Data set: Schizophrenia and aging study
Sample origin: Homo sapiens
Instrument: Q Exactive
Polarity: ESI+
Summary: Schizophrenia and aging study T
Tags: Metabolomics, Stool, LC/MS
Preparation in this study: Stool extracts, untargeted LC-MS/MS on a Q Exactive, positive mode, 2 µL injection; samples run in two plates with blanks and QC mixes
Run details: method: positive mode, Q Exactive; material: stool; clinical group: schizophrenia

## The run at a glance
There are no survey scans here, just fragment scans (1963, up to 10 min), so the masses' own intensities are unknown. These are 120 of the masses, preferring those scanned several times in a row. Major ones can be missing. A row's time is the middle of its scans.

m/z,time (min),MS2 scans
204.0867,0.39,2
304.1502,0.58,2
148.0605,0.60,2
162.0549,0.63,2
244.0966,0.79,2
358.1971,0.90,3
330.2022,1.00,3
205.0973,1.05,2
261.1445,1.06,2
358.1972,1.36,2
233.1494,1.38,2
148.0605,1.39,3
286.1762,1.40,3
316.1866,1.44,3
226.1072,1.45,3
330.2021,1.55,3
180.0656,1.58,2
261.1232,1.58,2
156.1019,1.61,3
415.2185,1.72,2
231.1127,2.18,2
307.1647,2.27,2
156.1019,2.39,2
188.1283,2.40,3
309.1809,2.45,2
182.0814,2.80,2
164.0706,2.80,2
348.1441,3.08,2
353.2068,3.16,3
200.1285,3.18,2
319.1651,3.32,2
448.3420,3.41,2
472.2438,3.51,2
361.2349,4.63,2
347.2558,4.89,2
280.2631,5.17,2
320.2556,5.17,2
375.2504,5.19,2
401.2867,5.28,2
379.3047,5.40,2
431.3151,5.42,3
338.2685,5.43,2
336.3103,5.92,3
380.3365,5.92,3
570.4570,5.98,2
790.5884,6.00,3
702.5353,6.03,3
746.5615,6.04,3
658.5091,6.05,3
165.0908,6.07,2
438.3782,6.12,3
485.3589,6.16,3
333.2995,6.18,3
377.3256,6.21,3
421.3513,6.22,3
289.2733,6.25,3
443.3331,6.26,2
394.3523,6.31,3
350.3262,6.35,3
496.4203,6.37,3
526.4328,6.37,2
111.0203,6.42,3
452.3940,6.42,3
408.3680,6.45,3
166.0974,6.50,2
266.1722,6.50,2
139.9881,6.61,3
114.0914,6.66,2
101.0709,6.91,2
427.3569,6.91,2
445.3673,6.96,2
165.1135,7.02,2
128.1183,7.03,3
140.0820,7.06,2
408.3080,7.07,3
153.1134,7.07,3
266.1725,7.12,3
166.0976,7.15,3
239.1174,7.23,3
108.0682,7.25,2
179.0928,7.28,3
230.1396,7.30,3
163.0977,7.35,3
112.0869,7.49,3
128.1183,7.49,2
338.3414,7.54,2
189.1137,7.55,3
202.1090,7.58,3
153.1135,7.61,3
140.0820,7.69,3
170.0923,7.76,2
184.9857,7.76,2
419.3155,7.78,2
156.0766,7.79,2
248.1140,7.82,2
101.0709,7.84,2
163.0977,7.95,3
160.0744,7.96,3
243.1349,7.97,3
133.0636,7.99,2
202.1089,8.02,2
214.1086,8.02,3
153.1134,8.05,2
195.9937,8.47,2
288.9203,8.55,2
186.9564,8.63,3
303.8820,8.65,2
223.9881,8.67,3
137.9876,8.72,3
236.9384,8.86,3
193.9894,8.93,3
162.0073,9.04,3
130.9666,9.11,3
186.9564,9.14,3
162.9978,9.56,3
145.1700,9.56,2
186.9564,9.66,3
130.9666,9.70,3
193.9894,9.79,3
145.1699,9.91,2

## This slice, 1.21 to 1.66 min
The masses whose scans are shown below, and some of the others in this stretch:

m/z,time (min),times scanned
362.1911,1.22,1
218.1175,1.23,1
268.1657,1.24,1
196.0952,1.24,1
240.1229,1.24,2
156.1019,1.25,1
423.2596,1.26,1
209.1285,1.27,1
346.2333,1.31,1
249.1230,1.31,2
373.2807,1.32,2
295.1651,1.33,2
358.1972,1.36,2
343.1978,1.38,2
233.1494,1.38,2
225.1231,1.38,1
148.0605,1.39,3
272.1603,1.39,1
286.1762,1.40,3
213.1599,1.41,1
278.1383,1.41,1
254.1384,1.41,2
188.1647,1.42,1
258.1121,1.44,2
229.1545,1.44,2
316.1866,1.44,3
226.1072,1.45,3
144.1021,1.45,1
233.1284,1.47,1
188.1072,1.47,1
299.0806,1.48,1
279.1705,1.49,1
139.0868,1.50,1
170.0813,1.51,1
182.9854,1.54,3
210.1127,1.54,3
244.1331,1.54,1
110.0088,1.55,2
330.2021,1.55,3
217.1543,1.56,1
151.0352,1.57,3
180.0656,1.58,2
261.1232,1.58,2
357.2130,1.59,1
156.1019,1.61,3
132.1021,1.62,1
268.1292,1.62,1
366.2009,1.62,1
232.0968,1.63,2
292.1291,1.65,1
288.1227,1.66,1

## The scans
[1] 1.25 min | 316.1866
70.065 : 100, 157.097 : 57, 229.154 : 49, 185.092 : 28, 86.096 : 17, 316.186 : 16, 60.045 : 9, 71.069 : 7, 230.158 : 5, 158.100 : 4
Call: Tentatively Ser-Pro-Ile, CCC(C)C(NC(=O)C1CCCN1C(=O)C(N)CO)C(=O)O or a related isomer (C14H25N3O5, [M+H]+).
Peak formulas, by exact mass: m/z 60.045 C2H6NO+ | m/z 70.065 C4H8N+ | m/z 86.096 C5H12N+ | m/z 157.097 C7H13N2O2+ (C7H13NO3 lost) | m/z 185.092 C8H13N2O3+ (C6H13NO2 lost) | m/z 229.154 C11H21N2O3+ (C3H5NO2 lost) | m/z 316.186 C14H26N3O5+ precursor

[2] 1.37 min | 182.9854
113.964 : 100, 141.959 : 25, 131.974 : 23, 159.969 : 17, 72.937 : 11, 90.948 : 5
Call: Likely inorganic or metal-containing ion.

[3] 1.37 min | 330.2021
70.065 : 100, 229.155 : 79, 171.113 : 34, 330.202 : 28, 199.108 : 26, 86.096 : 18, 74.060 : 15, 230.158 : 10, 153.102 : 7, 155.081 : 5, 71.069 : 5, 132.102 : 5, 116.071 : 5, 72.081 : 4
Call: Ion C15H28N3O5+, likely [M+H]+ of C15H27N3O5; structure open. Class: Carboxylic acids and derivatives.
Possible structures for C15H27N3O5 [M+H]+ (probability): Thr-Pro-Ile, CCC(C)C(NC(=O)C1CCCN1C(=O)C(N)C(C)O)C(=O)O (27%) | Thr-Pro-Leu, CC(C)CC(NC(=O)C1CCCN1C(=O)C(N)C(C)O)C(=O)O (15%) | something else (58%)
Peak formulas, by exact mass: m/z 70.065 C4H8N+ | m/z 72.081 C4H10N+ | m/z 74.060 C3H8NO+ | m/z 86.096 C5H12N+ | m/z 116.071 C5H10NO2+ | m/z 132.102 C6H14NO2+ (C9H14N2O3 lost) | m/z 153.102 C8H13N2O+ (C7H15NO4 lost) | m/z 155.081 C7H11N2O2+ (C8H17NO3 lost) | m/z 171.113 C8H15N2O2+ (C7H13NO3 lost) | m/z 199.108 C9H15N2O3+ (C6H13NO2 lost) | m/z 229.155 C11H21N2O3+ (C4H7NO2 lost) | m/z 330.202 C15H28N3O5+ precursor

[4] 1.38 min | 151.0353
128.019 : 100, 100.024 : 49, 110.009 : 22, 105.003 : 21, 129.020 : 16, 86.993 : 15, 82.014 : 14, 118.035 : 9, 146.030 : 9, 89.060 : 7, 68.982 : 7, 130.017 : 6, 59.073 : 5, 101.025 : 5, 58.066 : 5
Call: Likely magnesium adduct ion: MgC5H7N2O2+.

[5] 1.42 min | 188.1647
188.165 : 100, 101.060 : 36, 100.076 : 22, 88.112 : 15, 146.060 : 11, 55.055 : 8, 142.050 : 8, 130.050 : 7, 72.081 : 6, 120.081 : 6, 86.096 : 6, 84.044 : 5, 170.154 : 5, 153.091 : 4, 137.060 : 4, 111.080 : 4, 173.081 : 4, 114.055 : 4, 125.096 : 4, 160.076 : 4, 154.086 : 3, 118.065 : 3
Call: Ion C10H22NO2+, likely [M+H]+ of C10H21NO2; structure open.
Peak formulas, by exact mass: m/z 55.055 C4H7+ (C6H15NO2 lost) | m/z 72.081 C4H10N+ (C6H12O2 lost) | m/z 84.044 C4H6NO+ | m/z 86.096 C5H12N+ (C5H10O2 lost) | m/z 88.112 C5H14N+ (C5H8O2 lost) | m/z 100.076 C5H10NO+ (C5H12O lost) | m/z 101.060 C5H9O2+ (C5H13N lost) | m/z 111.080 C7H11O+ | m/z 125.096 C8H13O+ | m/z 170.154 C10H20NO+ (H2O lost) | m/z 188.165 C10H22NO2+ precursor

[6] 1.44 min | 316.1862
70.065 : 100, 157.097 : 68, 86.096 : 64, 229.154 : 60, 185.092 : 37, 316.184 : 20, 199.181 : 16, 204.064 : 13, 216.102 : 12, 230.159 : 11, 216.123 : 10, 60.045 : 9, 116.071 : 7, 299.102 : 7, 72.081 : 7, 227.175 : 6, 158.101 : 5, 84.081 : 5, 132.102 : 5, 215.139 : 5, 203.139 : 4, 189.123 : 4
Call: Tentatively Ser-Pro-Ile, CCC(C)C(NC(=O)C1CCCN1C(=O)C(N)CO)C(=O)O or a related isomer (C14H25N3O5, [M+H]+).
Peak formulas, by exact mass: m/z 60.045 C2H6NO+ | m/z 70.065 C4H8N+ | m/z 72.081 C4H10N+ | m/z 84.081 C5H10N+ | m/z 86.096 C5H12N+ | m/z 116.071 C5H10NO2+ | m/z 132.102 C6H14NO2+ (C8H12N2O3 lost) | m/z 157.097 C7H13N2O2+ (C7H13NO3 lost) | m/z 185.092 C8H13N2O3+ (C6H13NO2 lost) | m/z 189.123 C8H17N2O3+ (C6H9NO2 lost) | m/z 199.181 C11H23N2O+ (C3H3NO4 lost) | m/z 203.139 C9H19N2O3+ (C5H7NO2 lost) | m/z 215.139 C10H19N2O3+ (C4H7NO2 lost) | m/z 216.102 C13H14NO2+ | m/z 216.123 C10H18NO4+ (C4H8N2O lost) | m/z 227.175 C12H23N2O2+ (C2H3NO3 lost) | m/z 229.154 C11H21N2O3+ (C3H5NO2 lost) | m/z 316.184 C14H26N3O5+ precursor

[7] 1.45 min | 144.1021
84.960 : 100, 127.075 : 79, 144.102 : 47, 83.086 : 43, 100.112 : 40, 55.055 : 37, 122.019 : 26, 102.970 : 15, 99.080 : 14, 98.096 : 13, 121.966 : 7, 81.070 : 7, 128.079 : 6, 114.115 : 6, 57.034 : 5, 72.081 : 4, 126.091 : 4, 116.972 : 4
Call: Tentative composition C7H14NO2+.
Peak formulas, by exact mass: m/z 55.055 C4H7+ (C3H7NO2 lost) | m/z 57.034 C3H5O+ (C4H9NO lost) | m/z 72.081 C4H10N+ (C3H4O2 lost) | m/z 81.070 C6H9+ (CH5NO2 lost) | m/z 83.086 C6H11+ (CH3NO2 lost) | m/z 98.096 C6H12N+ (CH2O2 lost) | m/z 99.080 C6H11O+ (CH3NO lost) | m/z 100.112 C6H14N+ (CO2 lost) | m/z 126.091 C7H12NO+ (H2O lost) | m/z 127.075 C7H11O2+ (NH3 lost) | m/z 144.102 C7H14NO2+ precursor

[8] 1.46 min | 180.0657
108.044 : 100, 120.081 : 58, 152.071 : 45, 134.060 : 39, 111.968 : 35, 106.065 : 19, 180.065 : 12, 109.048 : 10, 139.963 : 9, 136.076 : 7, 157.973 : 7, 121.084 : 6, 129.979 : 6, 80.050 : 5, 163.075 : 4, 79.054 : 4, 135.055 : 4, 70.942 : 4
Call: Composition C9H10NO3+; not identified further.
Possible structures (probability): 2-[2-formyl-5-(hydroxymethyl)pyrrol-1-yl]propanoic acid, CC(C(=O)O)n1c(C=O)ccc1CO as [M+H-H2O]+ (in silico) (12%) | CC1C(=O)OCc2ccc(C=O)n21 as [M+H]+ (8%) | something else (80%)
Peak formulas, by exact mass: m/z 79.054 C6H7+ (C3H3NO3 lost) | m/z 80.050 C5H6N+ (C4H4O3 lost) | m/z 106.065 C7H8N+ (C2H2O3 lost) | m/z 108.044 C6H6NO+ (C3H4O2 lost) | m/z 134.060 C8H8NO+ (CH2O2 lost) | m/z 136.076 C8H10NO+ (CO2 lost) | m/z 152.071 C8H10NO2+ (CO lost) | m/z 180.065 C9H10NO3+ precursor

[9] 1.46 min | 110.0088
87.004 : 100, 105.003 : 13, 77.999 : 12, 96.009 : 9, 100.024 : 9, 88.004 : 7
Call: Likely magnesium adduct ion: MgC3H4NO2+.

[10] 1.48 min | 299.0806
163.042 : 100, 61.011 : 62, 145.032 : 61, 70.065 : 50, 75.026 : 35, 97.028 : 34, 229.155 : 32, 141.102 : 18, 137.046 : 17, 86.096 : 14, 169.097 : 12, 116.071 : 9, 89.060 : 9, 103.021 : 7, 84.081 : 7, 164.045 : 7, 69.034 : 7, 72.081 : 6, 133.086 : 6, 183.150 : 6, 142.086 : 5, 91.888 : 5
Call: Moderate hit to 5'-Methylthioinosine, c1(=O)nc[nH]c2c1ncn2C1OC(CSC)C(O)C1O; C11H14N4O4S as [M+H]+. The formula is firmer than the structure. (Nucleosides, nucleotides, and analogues / 5-deoxyribonucleosides).
Peak formulas, by exact mass: m/z 61.011 C2H5S+ | m/z 69.034 C4H5O+ | m/z 75.026 C3H7S+ | m/z 97.028 C5H5O2+ | m/z 103.021 C4H7OS+ (C7H8N4O3 lost) | m/z 137.046 C5H5N4O+ (C6H10O3S lost) | m/z 145.032 C6H9O2S+ (C5H6N4O2 lost) | m/z 163.042 C6H11O3S+ (C5H4N4O lost)

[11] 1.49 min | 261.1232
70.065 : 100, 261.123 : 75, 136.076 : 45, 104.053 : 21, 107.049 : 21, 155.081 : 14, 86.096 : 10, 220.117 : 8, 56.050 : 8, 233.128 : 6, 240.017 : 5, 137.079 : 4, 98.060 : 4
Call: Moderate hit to cyclo(tyrosyl-prolyl), O=C1C(Cc2ccc(O)cc2)N=C(O)C2CCCN12; C14H16N2O3 as [M+H]+. The formula is firmer than the structure. Class: Carboxylic acids and derivatives.
Peak formulas, by exact mass: m/z 70.065 C4H8N+ (C10H9NO3 lost) | m/z 98.060 C5H8NO+ (C9H9NO2 lost) | m/z 107.049 C7H7O+ (C7H10N2O2 lost) | m/z 136.076 C8H10NO+ (C6H7NO2 lost) | m/z 155.081 C7H11N2O2+ (C7H6O lost) | m/z 233.128 C13H17N2O2+ (CO lost) | m/z 261.123 C14H17N2O3+ precursor

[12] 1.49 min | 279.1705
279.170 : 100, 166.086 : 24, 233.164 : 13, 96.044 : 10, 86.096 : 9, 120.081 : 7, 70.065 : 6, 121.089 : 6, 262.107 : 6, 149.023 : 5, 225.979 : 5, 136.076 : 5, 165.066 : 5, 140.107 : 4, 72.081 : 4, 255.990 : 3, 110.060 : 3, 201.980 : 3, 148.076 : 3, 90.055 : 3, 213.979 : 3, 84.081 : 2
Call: Composition C15H23N2O3+; not identified further. Class: Carboxylic acids and derivatives.
Peak formulas, by exact mass: m/z 70.065 C4H8N+ | m/z 72.081 C4H10N+ | m/z 84.081 C5H10N+ (C10H13NO3 lost) | m/z 86.096 C5H12N+ (C10H11NO3 lost) | m/z 90.055 C3H8NO2+ (C12H15NO lost) | m/z 96.044 C5H6NO+ (C10H17NO2 lost) | m/z 110.060 C6H8NO+ (C9H15NO2 lost) | m/z 120.081 C8H10N+ (C7H13NO3 lost) | m/z 121.089 C8H11N+• | m/z 136.076 C8H10NO+ (C7H13NO2 lost) | m/z 140.107 C8H14NO+ (C7H9NO2 lost) | m/z 148.076 C9H10NO+ (C6H13NO2 lost) | m/z 149.023 C8H5O3+ (C7H18N2 lost) | m/z 165.066 C8H9N2O2+ (C7H14O lost) | m/z 166.086 C9H12NO2+ (C6H11NO lost) | m/z 233.164 C14H21N2O+ (CH2O2 lost) | m/z 279.170 C15H23N2O3+ precursor

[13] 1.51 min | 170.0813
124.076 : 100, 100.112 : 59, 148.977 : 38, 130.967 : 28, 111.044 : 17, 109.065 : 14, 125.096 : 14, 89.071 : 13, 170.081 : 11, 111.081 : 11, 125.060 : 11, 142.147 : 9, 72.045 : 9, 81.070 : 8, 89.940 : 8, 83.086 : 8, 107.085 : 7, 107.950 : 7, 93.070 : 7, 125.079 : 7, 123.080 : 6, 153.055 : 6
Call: Composition C8H12NO3+; not identified further.
Peak formulas, by exact mass: m/z 72.045 C3H6NO+ (C5H6O2 lost) | m/z 81.070 C6H9+ (C2H3NO3 lost) | m/z 83.086 C6H11+ (C2HNO3 lost) | m/z 93.070 C7H9+ (CH3NO3 lost) | m/z 109.065 C7H9O+ (CH3NO2 lost) | m/z 111.044 C6H7O2+ (C2H5NO lost) | m/z 111.081 C7H11O+ (CHNO2 lost) | m/z 124.076 C7H10NO+ (CH2O2 lost) | m/z 125.060 C7H9O2+ (CH3NO lost) | m/z 153.055 C8H9O3+ (NH3 lost) | m/z 170.081 C8H12NO3+ precursor

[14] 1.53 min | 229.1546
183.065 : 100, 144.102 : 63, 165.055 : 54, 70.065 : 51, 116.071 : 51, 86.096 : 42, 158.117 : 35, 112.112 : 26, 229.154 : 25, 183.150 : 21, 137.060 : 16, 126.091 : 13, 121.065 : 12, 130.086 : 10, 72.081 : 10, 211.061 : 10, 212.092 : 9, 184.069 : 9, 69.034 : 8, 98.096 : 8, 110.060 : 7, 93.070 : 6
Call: Ion C11H21N2O3+, likely [M+H]+ of C11H20N2O3; structure open. Class: Carboxylic acids and derivatives.
Peak formulas, by exact mass: m/z 69.034 C4H5O+ (C7H16N2O2 lost) | m/z 70.065 C4H8N+ (C7H13NO3 lost) | m/z 72.081 C4H10N+ (C7H11NO3 lost) | m/z 86.096 C5H12N+ (C6H9NO3 lost) | m/z 93.070 C7H9+ (C4H12N2O3 lost) | m/z 98.096 C6H12N+ (C5H9NO3 lost) | m/z 110.060 C6H8NO+ (C5H13NO2 lost) | m/z 112.112 C7H14N+ (C4H7NO3 lost) | m/z 116.071 C5H10NO2+ (C6H11NO lost) | m/z 121.065 C8H9O+ | m/z 126.091 C7H12NO+ (C4H9NO2 lost) | m/z 130.086 C6H12NO2+ (C5H9NO lost) | m/z 137.060 C8H9O2+ | m/z 144.102 C7H14NO2+ (C4H7NO lost) | m/z 158.117 C8H16NO2+ (C3H5NO lost) | m/z 183.150 C10H19N2O+ (CH2O2 lost) | m/z 229.154 C11H21N2O3+ precursor

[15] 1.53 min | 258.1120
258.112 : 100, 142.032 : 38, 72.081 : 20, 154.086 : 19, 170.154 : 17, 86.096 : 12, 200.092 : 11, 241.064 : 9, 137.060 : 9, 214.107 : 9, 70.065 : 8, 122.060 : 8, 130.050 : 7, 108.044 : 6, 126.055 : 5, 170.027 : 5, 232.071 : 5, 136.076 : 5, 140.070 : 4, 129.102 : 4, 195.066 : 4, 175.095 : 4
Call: Composition C15H16NO3+; not identified further. This scan alone may not settle the call.

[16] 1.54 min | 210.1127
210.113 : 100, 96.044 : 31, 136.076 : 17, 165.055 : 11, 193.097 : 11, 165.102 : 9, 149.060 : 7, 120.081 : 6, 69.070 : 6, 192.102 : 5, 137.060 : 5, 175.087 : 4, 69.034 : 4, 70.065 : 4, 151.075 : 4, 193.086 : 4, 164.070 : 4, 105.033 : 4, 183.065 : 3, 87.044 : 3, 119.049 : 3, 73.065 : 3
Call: Ion C11H16NO3+, likely [M+H]+ of C11H15NO3; structure open.
Possible structures for C11H15NO3 [M+H]+ (probability): Tyrosine ethyl ester, CCOC(=O)C(N)Cc1ccc(O)cc1 (20%) | 6-(4-oxo-1-pyridinyl)hexanoic acid, O=C(O)CCCCCn1ccc(=O)cc1 (3%) | something else (77%)
Peak formulas, by exact mass: m/z 69.034 C4H5O+ (C7H11NO2 lost) | m/z 69.070 C5H9+ (C6H7NO3 lost) | m/z 70.065 C4H8N+ (C7H8O3 lost) | m/z 73.065 C4H9O+ (C7H7NO2 lost) | m/z 87.044 C4H7O2+ (C7H9NO lost) | m/z 96.044 C5H6NO+ (C6H10O2 lost) | m/z 105.033 C7H5O+ (C4H11NO2 lost) | m/z 119.049 C8H7O+ (C3H9NO2 lost) | m/z 120.081 C8H10N+ (C3H6O3 lost) | m/z 136.076 C8H10NO+ (C3H6O2 lost) | m/z 137.060 C8H9O2+ (C3H7NO lost) | m/z 149.060 C9H9O2+ (C2H7NO lost) | m/z 151.075 C9H11O2+ (C2H5NO lost) | m/z 164.070 C9H10NO2+ (C2H6O lost) | m/z 165.055 C9H9O3+ (C2H7N lost) | m/z 192.102 C11H14NO2+ (H2O lost) | m/z 193.086 C11H13O3+ (NH3 lost) | m/z 210.113 C11H16NO3+ precursor

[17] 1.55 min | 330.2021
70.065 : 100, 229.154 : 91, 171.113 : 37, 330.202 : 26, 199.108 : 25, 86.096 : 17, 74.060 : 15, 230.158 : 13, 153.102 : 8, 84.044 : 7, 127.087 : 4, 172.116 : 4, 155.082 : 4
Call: Ion C15H28N3O5+, likely [M+H]+ of C15H27N3O5; structure open. Class: Carboxylic acids and derivatives.
Possible structures for C15H27N3O5 [M+H]+ (probability): Thr-Pro-Ile, CCC(C)C(NC(=O)C1CCCN1C(=O)C(N)C(C)O)C(=O)O (27%) | Thr-Pro-Leu, CC(C)CC(NC(=O)C1CCCN1C(=O)C(N)C(C)O)C(=O)O (15%) | something else (58%)
Peak formulas, by exact mass: m/z 70.065 C4H8N+ | m/z 74.060 C3H8NO+ | m/z 84.044 C4H6NO+ | m/z 86.096 C5H12N+ | m/z 127.087 C6H11N2O+ | m/z 153.102 C8H13N2O+ (C7H15NO4 lost) | m/z 155.082 C7H11N2O2+ (C8H17NO3 lost) | m/z 171.113 C8H15N2O2+ (C7H13NO3 lost) | m/z 199.108 C9H15N2O3+ (C6H13NO2 lost) | m/z 229.154 C11H21N2O3+ (C4H7NO2 lost) | m/z 330.202 C15H28N3O5+ precursor

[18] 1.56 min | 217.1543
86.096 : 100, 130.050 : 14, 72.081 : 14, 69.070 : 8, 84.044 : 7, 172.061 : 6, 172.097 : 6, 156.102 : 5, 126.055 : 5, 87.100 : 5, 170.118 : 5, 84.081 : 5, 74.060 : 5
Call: Ion C10H21N2O3+, likely [M+H]+ of C10H20N2O3; structure open. Class: Carboxylic acids and derivatives.
Peak formulas, by exact mass: m/z 69.070 C5H9+ (C5H12N2O3 lost) | m/z 72.081 C4H10N+ (C6H11NO3 lost) | m/z 74.060 C3H8NO+ (C7H13NO2 lost) | m/z 84.044 C4H6NO+ (C6H15NO2 lost) | m/z 84.081 C5H10N+ (C5H11NO3 lost) | m/z 86.096 C5H12N+ (C5H9NO3 lost) | m/z 130.050 C5H8NO3+ (C5H13N lost) | m/z 156.102 C8H14NO2+ (C2H7NO lost) | m/z 170.118 C9H16NO2+ (CH5NO lost) | m/z 172.097 C8H14NO3+ (C2H7N lost)

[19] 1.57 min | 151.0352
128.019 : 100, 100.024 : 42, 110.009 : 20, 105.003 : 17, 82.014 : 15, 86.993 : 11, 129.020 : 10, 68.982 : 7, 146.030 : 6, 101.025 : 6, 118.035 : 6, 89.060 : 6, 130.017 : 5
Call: Likely magnesium adduct ion: MgC5H7N2O2+.

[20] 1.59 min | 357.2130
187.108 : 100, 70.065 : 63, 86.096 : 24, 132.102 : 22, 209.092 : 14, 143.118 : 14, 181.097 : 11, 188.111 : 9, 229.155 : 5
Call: Ion C16H29N4O5+, likely [M+H]+ of C16H28N4O5; structure open. Class: Polypeptides.
Peak formulas, by exact mass: m/z 70.065 C4H8N+ | m/z 86.096 C5H12N+ | m/z 132.102 C6H14NO2+ | m/z 143.118 C7H15N2O+ | m/z 181.097 C9H13N2O2+ (C7H16N2O3 lost) | m/z 187.108 C8H15N2O3+ (C8H14N2O2 lost) | m/z 209.092 C10H13N2O3+ (C6H16N2O2 lost) | m/z 229.155 C11H21N2O3+ (C5H8N2O2 lost)

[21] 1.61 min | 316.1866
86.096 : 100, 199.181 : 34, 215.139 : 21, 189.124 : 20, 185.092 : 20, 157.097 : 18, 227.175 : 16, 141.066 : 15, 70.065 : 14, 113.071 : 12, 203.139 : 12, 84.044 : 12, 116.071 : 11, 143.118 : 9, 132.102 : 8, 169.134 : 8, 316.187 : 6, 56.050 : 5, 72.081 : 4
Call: Ion C14H26N3O5+, likely [M+H]+ of C14H25N3O5; structure open.
Possible structures for C14H25N3O5 [M+H]+ (probability): CC=C(N)C(=O)NC(C(=O)NC(C(=O)O)C(C)CC)C(C)O (in silico) (6%) | CC=C(N)C(=O)NC(C(=O)NC(CC(C)C)C(=O)O)C(C)O (in silico) (5%) | CC=C(NC(=O)C(N)C(C)O)C(=O)NC(CC(C)C)C(=O)O (in silico) (4%) | something else (85%)
Peak formulas, by exact mass: m/z 56.050 C3H6N+ | m/z 70.065 C4H8N+ | m/z 72.081 C4H10N+ | m/z 84.044 C4H6NO+ | m/z 86.096 C5H12N+ | m/z 113.071 C5H9N2O+ | m/z 116.071 C5H10NO2+ | m/z 132.102 C6H14NO2+ (C8H12N2O3 lost) | m/z 141.066 C6H9N2O2+ (C8H17NO3 lost) | m/z 143.118 C7H15N2O+ (C7H11NO4 lost) | m/z 157.097 C7H13N2O2+ (C7H13NO3 lost) | m/z 169.134 C9H17N2O+ (C5H9NO4 lost) | m/z 185.092 C8H13N2O3+ (C6H13NO2 lost) | m/z 189.124 C8H17N2O3+ (C6H9NO2 lost) | m/z 199.181 C11H23N2O+ (C3H3NO4 lost) | m/z 203.139 C9H19N2O3+ (C5H7NO2 lost) | m/z 215.139 C10H19N2O3+ (C4H7NO2 lost) | m/z 227.175 C12H23N2O2+ (C2H3NO3 lost) | m/z 316.187 C14H26N3O5+ precursor

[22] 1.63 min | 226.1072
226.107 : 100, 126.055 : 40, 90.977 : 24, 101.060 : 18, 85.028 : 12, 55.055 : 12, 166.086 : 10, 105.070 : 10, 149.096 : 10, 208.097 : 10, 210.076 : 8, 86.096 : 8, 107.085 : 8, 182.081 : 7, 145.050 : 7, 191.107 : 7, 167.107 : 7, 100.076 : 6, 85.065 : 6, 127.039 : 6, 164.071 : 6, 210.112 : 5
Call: Losses from the precursor: H2O to 208.097, C2H4O2 to 166.086. By mass alone: 149.096 C10H13O+, 145.050 C6H9O4+, 127.039 C6H7O3+, 126.055 C6H8NO2+, 107.085 C8H11+, 105.070 C8H9+, 101.060 C5H9O2+, 100.076 C5H10NO+, 86.096 C5H12N+, 85.065 C5H9O+, 85.028 C4H5O2+, 55.055 C4H7+.

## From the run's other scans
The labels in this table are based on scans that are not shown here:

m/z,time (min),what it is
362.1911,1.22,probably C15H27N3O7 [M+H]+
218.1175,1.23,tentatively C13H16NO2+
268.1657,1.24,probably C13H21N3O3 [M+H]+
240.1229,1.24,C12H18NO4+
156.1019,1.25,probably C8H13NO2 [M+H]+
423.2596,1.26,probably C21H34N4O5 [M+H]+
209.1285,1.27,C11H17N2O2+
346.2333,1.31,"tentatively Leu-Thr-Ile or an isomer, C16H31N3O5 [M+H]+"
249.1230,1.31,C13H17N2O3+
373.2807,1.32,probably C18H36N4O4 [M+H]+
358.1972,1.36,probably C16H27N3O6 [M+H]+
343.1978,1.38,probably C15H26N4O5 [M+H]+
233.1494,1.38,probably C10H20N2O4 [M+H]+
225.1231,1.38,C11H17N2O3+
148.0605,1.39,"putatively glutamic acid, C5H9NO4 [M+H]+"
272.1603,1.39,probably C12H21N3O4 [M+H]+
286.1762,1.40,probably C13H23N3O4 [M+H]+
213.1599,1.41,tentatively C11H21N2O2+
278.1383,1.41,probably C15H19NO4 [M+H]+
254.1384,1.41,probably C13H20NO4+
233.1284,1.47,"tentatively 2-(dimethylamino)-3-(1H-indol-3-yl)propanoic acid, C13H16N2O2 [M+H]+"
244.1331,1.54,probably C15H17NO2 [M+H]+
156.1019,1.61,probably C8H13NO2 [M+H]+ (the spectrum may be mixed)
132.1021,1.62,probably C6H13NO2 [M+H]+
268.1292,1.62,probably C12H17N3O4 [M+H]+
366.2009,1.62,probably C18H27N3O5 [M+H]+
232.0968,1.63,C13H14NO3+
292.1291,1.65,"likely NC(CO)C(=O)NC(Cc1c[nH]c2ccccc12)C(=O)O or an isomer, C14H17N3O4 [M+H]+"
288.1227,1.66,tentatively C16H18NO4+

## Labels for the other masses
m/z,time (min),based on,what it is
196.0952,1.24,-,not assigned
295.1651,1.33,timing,probably [M+NH4]+ of the molecule that gives 278.1383 (C15H19NO4)
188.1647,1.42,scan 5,probably C10H21NO2 [M+H]+
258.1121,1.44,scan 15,probably C15H16NO3+
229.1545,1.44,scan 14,probably C11H20N2O3 [M+H]+
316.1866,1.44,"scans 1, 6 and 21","tentatively Ser-Pro-Ile or an isomer, C14H25N3O5 [M+H]+"
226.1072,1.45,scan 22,not assigned
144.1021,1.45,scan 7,tentatively C7H14NO2+
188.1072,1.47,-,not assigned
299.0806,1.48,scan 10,"tentatively 5'-Methylthioinosine or an isomer, C11H14N4O4S [M+H]+"
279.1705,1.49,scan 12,C15H23N2O3+
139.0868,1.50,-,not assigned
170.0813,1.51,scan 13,C8H12NO3+
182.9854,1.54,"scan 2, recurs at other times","probably an inorganic or metal-containing ion (perhaps background, or a peak's tail)"
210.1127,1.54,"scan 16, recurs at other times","probably C11H15NO3 [M+H]+ (perhaps background, or a peak's tail)"
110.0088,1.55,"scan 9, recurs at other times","probably a magnesium adduct ion (perhaps background, or a peak's tail)"
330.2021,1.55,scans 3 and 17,probably C15H27N3O5 [M+H]+
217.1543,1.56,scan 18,probably C10H20N2O3 [M+H]+
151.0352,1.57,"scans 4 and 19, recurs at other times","probably a magnesium adduct ion (perhaps background, or a peak's tail)"
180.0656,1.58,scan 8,C9H10NO3+
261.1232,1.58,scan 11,"tentatively cyclo(tyrosyl-prolyl) or an isomer, C14H16N2O3 [M+H]+"
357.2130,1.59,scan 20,probably C16H28N4O5 [M+H]+

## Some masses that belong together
- At 1.41 min, 2 masses probably come from one molecule, C15H19NO4: 278.1383 [M+H]+ and 295.1651 [M+NH4]+.